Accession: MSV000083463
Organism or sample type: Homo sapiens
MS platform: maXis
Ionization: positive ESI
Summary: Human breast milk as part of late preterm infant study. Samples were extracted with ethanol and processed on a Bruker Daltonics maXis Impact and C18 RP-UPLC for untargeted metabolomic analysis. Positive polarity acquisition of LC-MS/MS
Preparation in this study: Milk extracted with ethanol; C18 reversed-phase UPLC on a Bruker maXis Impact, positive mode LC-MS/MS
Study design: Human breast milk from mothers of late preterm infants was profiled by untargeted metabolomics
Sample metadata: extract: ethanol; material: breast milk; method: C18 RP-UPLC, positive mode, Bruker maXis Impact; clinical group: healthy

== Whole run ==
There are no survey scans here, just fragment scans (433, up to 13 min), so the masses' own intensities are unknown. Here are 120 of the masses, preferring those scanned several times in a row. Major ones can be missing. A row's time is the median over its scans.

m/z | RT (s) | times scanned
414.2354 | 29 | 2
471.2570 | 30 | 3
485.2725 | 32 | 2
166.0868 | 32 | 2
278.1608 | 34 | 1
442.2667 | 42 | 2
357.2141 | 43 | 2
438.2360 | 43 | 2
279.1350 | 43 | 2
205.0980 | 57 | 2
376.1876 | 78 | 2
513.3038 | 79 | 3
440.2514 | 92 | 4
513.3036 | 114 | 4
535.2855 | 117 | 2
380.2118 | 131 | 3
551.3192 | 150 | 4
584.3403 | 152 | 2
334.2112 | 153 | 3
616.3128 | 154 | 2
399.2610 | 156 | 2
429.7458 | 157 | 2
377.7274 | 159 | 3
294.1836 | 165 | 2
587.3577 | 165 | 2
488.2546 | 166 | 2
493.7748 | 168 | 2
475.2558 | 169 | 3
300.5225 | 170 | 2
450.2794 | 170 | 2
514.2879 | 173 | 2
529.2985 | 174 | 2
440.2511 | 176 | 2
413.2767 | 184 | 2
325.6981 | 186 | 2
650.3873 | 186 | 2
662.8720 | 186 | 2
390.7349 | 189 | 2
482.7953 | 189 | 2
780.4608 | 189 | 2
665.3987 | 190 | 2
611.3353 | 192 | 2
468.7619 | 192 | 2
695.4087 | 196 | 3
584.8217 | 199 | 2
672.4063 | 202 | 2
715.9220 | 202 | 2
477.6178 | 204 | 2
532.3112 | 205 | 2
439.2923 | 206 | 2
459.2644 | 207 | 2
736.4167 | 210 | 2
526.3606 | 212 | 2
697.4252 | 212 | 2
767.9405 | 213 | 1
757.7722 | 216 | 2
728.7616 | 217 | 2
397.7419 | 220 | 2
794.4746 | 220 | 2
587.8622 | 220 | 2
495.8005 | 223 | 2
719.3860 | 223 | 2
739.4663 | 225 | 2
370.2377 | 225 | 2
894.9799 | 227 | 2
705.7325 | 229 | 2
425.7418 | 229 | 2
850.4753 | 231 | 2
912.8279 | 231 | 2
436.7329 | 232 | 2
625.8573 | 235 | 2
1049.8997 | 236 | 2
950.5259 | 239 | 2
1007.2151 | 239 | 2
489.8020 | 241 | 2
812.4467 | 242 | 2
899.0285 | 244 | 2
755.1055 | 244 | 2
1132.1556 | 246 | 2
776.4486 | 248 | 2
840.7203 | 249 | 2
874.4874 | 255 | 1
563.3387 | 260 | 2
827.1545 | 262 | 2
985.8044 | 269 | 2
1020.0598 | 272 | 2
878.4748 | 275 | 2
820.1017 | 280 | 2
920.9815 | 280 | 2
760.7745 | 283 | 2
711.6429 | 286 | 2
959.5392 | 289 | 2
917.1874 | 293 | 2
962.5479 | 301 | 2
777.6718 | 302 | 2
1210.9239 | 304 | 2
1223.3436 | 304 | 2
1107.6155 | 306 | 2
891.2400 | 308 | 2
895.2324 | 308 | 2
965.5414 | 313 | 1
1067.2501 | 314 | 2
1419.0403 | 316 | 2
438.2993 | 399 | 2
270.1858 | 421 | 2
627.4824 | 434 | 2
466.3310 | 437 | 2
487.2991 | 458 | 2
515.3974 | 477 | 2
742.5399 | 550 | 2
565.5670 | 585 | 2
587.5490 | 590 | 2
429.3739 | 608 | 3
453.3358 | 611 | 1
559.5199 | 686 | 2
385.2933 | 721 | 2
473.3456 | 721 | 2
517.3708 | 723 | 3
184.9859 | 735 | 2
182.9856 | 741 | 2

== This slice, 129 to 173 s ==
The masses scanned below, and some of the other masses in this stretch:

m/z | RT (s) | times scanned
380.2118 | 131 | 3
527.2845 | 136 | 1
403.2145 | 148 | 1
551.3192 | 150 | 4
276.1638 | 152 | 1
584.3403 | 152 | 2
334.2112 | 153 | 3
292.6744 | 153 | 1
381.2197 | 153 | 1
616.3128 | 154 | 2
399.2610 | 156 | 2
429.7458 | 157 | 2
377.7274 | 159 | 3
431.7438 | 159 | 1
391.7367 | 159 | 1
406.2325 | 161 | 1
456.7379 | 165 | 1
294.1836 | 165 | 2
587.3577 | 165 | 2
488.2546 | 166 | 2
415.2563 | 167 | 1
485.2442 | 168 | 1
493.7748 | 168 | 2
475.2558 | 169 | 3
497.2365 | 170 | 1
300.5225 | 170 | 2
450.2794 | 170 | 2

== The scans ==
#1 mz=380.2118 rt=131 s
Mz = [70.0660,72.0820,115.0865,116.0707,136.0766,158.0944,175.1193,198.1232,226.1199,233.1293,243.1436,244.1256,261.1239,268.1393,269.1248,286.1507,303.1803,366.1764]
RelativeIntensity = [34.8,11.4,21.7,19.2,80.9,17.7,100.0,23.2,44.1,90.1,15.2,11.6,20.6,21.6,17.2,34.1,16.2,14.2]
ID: By mass alone: 136.0766 C8H10NO+, 116.0707 C5H10NO2+, 115.0865 C5H11N2O+, 70.0660 C4H8N+. Often a marker: 136.0766 (tyrosine immonium), 70.0660 (proline immonium); isomers are possible. No formula scored well. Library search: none.

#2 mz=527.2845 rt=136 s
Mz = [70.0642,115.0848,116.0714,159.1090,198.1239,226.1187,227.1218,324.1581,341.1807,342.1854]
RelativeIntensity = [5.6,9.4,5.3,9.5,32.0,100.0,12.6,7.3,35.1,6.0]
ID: Ion C23H39N6O8+, likely [M+H]+ of C23H38N6O8; structure open. (p = 0.99).
Peak formulas, by exact mass:
  116.0714: C5H10NO2+
  198.1239: C9H16N3O2+
Chance of each structure for C23H38N6O8 [M+H]+:
  16% CC(C)C(NC(=O)C(N)CO)C(=O)N1CCCC1C(=O)NC(CCC(N)=O)C(=O)N1CCCC1C(=O)O (in silico)
  84% none of these

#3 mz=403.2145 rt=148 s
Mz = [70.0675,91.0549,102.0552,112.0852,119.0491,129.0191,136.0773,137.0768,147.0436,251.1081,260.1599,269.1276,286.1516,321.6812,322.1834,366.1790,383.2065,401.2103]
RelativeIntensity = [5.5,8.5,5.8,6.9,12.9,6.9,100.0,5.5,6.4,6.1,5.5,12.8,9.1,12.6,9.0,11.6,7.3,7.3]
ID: By mass alone: 129.0191 C5H5O4+, 102.0552 C4H8NO2+, 91.0549 C7H7+. No formula scored well. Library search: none.

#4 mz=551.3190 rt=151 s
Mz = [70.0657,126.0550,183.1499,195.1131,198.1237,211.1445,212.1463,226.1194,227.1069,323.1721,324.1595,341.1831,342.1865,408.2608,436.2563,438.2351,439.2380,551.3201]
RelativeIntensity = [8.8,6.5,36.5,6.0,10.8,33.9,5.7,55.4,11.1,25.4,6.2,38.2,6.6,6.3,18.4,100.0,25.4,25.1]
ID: Ion C26H43N6O7+, likely [M+H]+ of C26H42N6O7; structure open. (p = 0.99). Likely class: Polypeptides.
Peak formulas, by exact mass:
  70.0657: C4H8N+
  126.0550: C6H8NO2+
  195.1131: C10H15N2O2+
  198.1237: C9H16N3O2+
  211.1445: C11H19N2O2+
  227.1069: C15H15O2+
  323.1721: C15H23N4O4+
  341.1831: C15H25N4O5+
  408.2608: C20H34N5O4+ (loss of C6H9NO3)
  436.2563: C21H34N5O5+ (loss of C5H9NO2)
  438.2351: C20H32N5O6+ (loss of C6H11NO)
  551.3201: C26H43N6O7+ (precursor)
Chance of each structure for C26H42N6O7 [M+H]+:
  8% CCC(C)C(N)C(=O)N1CCCC1C(=O)N1CCCC1C(=O)NC(CCC(N)=O)C(=O)N1CCCC1C(=O)O (in silico)
  4% CC(C)CC(N)C(=O)N1CCCC1C(=O)N1CCCC1C(=O)NC(CCC(N)=O)C(=O)N1CCCC1C(=O)O (in silico)
  88% none of these

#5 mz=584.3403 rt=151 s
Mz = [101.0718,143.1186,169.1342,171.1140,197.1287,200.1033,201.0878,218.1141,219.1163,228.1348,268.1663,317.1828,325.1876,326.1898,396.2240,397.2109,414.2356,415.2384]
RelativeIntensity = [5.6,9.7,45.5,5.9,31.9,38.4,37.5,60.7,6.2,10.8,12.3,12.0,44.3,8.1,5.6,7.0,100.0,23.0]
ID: Ion C26H46N7O8+, likely [M+H]+ of C26H45N7O8; structure open. (p = 0.98).
Peak formulas, by exact mass:
  101.0718: C4H9N2O+
  143.1186: C7H15N2O+
  169.1342: C9H17N2O+
  171.1140: C8H15N2O2+
  197.1287: C10H17N2O2+
  200.1033: C8H14N3O3+
  201.0878: C8H13N2O4+
  218.1141: C8H16N3O4+
  228.1348: C10H18N3O3+
  268.1663: C13H22N3O3+
  317.1828: C13H25N4O5+
  414.2356: C18H32N5O6+ (loss of C8H14N2O2)

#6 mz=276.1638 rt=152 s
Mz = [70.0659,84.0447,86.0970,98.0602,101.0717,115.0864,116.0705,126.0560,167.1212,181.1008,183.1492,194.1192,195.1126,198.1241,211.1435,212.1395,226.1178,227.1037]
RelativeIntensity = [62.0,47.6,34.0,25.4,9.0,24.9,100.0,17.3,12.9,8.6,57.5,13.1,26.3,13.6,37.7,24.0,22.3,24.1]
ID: By mass alone: 116.0705 C5H10NO2+, 98.0602 C5H8NO+, 86.0970 C5H12N+, 84.0447 C4H6NO+, 70.0659 C4H8N+. Often a marker: 86.0970 (leucine or isoleucine immonium), 84.0447 (glutamate or glutamine fragment), 70.0659 (proline immonium); isomers are possible. No formula scored well. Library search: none.

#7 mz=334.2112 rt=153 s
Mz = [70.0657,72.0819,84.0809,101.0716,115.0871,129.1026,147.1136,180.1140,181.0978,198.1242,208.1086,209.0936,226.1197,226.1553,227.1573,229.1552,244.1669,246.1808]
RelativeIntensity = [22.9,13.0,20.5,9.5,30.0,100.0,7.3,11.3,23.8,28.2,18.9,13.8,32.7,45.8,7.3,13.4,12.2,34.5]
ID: By mass alone: 147.1136 C6H15N2O2+, 129.1026 C6H13N2O+, 115.0871 C5H11N2O+, 101.0716 C4H9N2O+, 84.0809 C5H10N+, 70.0657 C4H8N+. Often a marker: 84.0809 (lysine or pipecolate immonium), 70.0657 (proline immonium); isomers are possible. No formula scored well. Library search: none.

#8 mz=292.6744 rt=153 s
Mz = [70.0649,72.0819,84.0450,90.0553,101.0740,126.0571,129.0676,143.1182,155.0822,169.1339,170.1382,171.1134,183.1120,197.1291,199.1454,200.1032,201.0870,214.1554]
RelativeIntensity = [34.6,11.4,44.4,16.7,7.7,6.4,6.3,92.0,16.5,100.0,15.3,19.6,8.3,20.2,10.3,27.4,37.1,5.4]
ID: By mass alone: 90.0553 C3H8NO2+, 84.0450 C4H6NO+, 70.0649 C4H8N+. Often a marker: 84.0450 (glutamate or glutamine fragment), 70.0649 (proline immonium); isomers are possible. No formula scored well. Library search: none.

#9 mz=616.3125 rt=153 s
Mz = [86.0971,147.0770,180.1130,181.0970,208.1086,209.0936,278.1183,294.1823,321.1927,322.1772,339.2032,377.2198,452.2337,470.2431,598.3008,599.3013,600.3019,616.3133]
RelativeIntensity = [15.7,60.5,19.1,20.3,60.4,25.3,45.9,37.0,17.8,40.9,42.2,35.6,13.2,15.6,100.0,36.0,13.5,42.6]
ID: Neutral losses: H2O to 598.3008. By mass alone: 147.0770 C5H11N2O3+, 86.0971 C5H12N+. Often a marker: 86.0971 (leucine or isoleucine immonium); isomers are possible. Tentative formulas, best first: C32H43N5NaO6+ 0.14; C27H47N5O9P+ 0.09. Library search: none.

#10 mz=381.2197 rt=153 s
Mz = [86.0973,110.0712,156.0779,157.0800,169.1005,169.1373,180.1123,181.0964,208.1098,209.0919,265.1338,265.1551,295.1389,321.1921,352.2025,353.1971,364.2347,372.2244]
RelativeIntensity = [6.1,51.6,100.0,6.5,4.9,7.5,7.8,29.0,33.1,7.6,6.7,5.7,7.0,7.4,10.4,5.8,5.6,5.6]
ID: By mass alone: 110.0712 C5H8N3+, 86.0973 C5H12N+. Often a marker: 110.0712 (histidine immonium); isomers are possible. No formula scored well. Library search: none.

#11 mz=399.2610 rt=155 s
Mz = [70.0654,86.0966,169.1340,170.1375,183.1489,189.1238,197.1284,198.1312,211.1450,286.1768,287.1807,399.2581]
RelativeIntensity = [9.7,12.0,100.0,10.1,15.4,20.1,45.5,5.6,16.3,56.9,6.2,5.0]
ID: Ion C19H35N4O5+, likely [M+H]+ of C19H34N4O5; structure open. (p = 0.99). Likely class: Polypeptides.
Peak formulas, by exact mass:
  70.0654: C4H8N+
  86.0966: C5H12N+
  169.1340: C9H17N2O+
  189.1238: C8H17N2O3+
  197.1284: C10H17N2O2+
  211.1450: C11H19N2O2+ (loss of C8H16N2O3)
  286.1768: C13H24N3O4+ (loss of C6H11NO)
  399.2581: C19H35N4O5+ (precursor)
Chance of each structure for C19H34N4O5 [M+H]+:
  14% CCC(C)C(N)C(=O)N1CCCC1C(=O)NC(C(=O)NC(C)C(=O)O)C(C)C (in silico)
  6% CC(C)CC(N)C(=O)N1CCCC1C(=O)NC(C(=O)NC(C)C(=O)O)C(C)C (in silico)
  80% none of these

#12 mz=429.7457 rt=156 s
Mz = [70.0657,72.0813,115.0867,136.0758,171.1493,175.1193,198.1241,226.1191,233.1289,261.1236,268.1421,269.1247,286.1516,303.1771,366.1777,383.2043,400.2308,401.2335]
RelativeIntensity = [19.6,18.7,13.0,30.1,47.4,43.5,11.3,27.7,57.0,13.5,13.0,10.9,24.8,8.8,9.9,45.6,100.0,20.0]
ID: By mass alone: 115.0867 C5H11N2O+, 72.0813 C4H10N+, 70.0657 C4H8N+. Often a marker: 70.0657 (proline immonium); isomers are possible. No formula scored well. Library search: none.

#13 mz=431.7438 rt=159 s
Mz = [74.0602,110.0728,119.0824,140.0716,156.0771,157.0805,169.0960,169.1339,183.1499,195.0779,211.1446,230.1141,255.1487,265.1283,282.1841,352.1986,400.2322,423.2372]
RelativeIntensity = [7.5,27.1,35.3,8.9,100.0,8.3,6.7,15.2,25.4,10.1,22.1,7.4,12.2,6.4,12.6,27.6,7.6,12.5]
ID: By mass alone: 169.1339 C9H17N2O+, 156.0771 C6H10N3O2+, 140.0716 C7H10NO2+, 119.0824 C4H11N2O2+, 74.0602 C3H8NO+. No formula scored well. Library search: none.

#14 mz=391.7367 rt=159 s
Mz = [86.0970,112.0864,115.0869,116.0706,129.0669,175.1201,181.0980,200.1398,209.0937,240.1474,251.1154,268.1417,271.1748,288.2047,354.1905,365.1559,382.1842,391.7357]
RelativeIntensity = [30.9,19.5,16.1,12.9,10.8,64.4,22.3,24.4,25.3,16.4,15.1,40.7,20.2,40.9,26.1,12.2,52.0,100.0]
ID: By mass alone: 129.0669 C5H9N2O2+, 116.0706 C5H10NO2+, 115.0869 C5H11N2O+, 86.0970 C5H12N+. Often a marker: 86.0970 (leucine or isoleucine immonium); isomers are possible. No formula scored well. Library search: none.

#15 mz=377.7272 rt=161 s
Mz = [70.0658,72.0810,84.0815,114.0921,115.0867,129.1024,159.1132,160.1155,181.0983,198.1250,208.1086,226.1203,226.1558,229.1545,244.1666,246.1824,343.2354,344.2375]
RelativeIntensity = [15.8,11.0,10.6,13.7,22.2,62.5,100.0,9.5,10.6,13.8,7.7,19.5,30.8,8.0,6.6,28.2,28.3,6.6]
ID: By mass alone: 159.1132 C7H15N2O2+, 129.1024 C6H13N2O+, 115.0867 C5H11N2O+, 114.0921 C6H12NO+, 84.0815 C5H10N+, 72.0810 C4H10N+, 70.0658 C4H8N+. Often a marker: 70.0658 (proline immonium); isomers are possible. No formula scored well. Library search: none.

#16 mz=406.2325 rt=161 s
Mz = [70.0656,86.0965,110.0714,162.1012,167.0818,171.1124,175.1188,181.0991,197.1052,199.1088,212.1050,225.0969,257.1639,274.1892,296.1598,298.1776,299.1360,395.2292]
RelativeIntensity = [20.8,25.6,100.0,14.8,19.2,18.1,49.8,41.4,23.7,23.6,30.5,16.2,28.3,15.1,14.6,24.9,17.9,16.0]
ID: Neutral losses: C5H8O4 to 274.1892. By mass alone: 167.0818 C8H11N2O2+, 110.0714 C5H8N3+, 86.0965 C5H12N+, 70.0656 C4H8N+. Often a marker: 110.0714 (histidine immonium), 86.0965 (leucine or isoleucine immonium), 70.0656 (proline immonium); isomers are possible. No formula scored well. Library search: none.

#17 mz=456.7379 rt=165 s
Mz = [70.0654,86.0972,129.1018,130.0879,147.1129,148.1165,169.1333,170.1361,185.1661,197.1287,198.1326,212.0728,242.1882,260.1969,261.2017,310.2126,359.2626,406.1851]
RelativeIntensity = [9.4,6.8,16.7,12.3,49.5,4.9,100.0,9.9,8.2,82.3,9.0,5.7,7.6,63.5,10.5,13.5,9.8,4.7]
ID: By mass alone: 147.1129 C6H15N2O2+, 86.0972 C5H12N+, 70.0654 C4H8N+. No formula scored well. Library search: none.

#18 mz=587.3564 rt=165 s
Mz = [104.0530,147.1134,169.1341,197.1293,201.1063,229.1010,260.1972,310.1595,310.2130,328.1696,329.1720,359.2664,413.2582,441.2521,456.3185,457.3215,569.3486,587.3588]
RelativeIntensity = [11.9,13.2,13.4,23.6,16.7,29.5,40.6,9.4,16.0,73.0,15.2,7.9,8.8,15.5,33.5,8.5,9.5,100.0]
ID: By mass alone: 169.1341 C9H17N2O+, 147.1134 C6H15N2O2+. No formula scored well. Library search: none.

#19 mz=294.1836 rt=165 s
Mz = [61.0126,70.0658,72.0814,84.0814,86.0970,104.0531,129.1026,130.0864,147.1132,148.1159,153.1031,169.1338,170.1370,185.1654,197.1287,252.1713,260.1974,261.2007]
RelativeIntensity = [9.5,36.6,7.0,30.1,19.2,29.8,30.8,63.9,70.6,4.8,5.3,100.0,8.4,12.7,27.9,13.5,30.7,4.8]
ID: By mass alone: 153.1031 C8H13N2O+, 147.1132 C6H15N2O2+, 130.0864 C6H12NO2+, 129.1026 C6H13N2O+, 86.0970 C5H12N+, 84.0814 C5H10N+, 72.0814 C4H10N+, 70.0658 C4H8N+. Often a marker: 86.0970 (leucine or isoleucine immonium), 84.0814 (lysine or pipecolate immonium), 70.0658 (proline immonium); isomers are possible. No formula scored well. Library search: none.

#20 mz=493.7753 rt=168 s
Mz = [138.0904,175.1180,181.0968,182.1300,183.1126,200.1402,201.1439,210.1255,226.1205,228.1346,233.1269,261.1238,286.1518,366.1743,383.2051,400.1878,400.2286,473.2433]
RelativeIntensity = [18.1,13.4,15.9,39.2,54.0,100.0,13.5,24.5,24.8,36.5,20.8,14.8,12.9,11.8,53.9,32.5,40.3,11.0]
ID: No formula scored well. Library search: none.

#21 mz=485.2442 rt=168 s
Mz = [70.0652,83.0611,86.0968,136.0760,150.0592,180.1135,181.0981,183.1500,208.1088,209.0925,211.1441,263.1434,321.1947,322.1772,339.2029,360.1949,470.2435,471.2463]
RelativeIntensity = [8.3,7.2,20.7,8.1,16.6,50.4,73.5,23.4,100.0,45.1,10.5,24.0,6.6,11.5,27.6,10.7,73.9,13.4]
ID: By mass alone: 136.0760 C8H10NO+, 86.0968 C5H12N+, 83.0611 C4H7N2+, 70.0652 C4H8N+. Often a marker: 86.0968 (leucine or isoleucine immonium); isomers are possible. No formula scored well. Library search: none.

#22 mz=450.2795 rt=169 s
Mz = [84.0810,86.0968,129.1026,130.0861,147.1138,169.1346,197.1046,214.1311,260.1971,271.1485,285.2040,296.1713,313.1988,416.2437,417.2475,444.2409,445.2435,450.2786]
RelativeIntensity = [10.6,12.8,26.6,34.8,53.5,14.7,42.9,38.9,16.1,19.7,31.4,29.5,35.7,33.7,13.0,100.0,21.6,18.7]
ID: By mass alone: 169.1346 C9H17N2O+, 147.1138 C6H15N2O2+, 129.1026 C6H13N2O+, 86.0968 C5H12N+, 84.0810 C5H10N+. No formula scored well. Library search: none.

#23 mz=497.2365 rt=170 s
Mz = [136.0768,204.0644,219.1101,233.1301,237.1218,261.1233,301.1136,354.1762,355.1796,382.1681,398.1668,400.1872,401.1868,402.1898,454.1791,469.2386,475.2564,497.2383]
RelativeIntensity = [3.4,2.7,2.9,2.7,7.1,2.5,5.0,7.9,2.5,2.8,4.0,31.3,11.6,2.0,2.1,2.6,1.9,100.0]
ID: Ion C24H34N4NaO6+, likely [M+Na]+ of C24H34N4O6; structure open. (p = 0.85). Likely class: Polypeptides. Another ion of the same compound would help confirm this.
Peak formulas, by exact mass:
  136.0768: C8H10NO+
  204.0644: C9H11NNaO3+
  219.1101: C7H15N4O4+
  237.1218: C10H18N2NaO3+
  261.1233: C14H17N2O3+
  301.1136: C9H18N4NaO6+ (loss of C15H16)
  497.2383: C24H34N4NaO6+ (precursor)

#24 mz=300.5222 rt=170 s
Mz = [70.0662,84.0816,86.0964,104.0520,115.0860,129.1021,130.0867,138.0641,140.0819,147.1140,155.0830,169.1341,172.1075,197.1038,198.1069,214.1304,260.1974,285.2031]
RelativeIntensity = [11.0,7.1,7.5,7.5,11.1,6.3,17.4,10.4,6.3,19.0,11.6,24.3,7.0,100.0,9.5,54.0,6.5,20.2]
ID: By mass alone: 86.0964 C5H12N+, 84.0816 C5H10N+. No formula scored well. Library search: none.

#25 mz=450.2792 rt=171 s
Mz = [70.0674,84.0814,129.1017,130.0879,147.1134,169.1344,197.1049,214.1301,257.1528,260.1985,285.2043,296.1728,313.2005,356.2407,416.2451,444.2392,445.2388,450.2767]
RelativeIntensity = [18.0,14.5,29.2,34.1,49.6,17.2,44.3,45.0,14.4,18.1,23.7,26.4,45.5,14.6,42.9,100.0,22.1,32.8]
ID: By mass alone: 169.1344 C9H17N2O+, 147.1134 C6H15N2O2+, 84.0814 C5H10N+. No formula scored well. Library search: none.

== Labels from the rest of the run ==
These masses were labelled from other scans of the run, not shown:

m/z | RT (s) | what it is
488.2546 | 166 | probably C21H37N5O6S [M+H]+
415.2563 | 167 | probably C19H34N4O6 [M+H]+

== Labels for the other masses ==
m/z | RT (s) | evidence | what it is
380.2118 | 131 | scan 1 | not assigned
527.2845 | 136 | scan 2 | probably C23H38N6O8 [M+H]+
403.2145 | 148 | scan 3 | not assigned
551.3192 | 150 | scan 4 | probably C26H42N6O7 [M+H]+
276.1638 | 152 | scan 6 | not assigned
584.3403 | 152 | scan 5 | probably C26H45N7O8 [M+H]+
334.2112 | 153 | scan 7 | not assigned
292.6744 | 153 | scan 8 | not assigned
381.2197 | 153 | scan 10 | not assigned
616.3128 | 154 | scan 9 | not assigned
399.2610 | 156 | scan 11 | probably C19H34N4O5 [M+H]+
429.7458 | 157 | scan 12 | not assigned
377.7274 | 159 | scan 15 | not assigned
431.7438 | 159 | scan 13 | not assigned
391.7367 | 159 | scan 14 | not assigned
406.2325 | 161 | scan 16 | not assigned
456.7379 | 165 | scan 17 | not assigned
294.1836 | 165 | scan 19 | not assigned
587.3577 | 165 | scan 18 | not assigned
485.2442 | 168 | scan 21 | not assigned
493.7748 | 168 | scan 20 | not assigned
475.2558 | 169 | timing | probably [M+H]+ of the molecule that gives 497.2365 (C24H34N4O6)
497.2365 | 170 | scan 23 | probably C24H34N4O6 [M+Na]+
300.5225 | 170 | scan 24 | not assigned
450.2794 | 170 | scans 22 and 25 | not assigned

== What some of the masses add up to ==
- At 170 s, 2 masses probably come from one molecule, C24H34N4O6: 497.2365 [M+Na]+ and 475.2558 [M+H]+.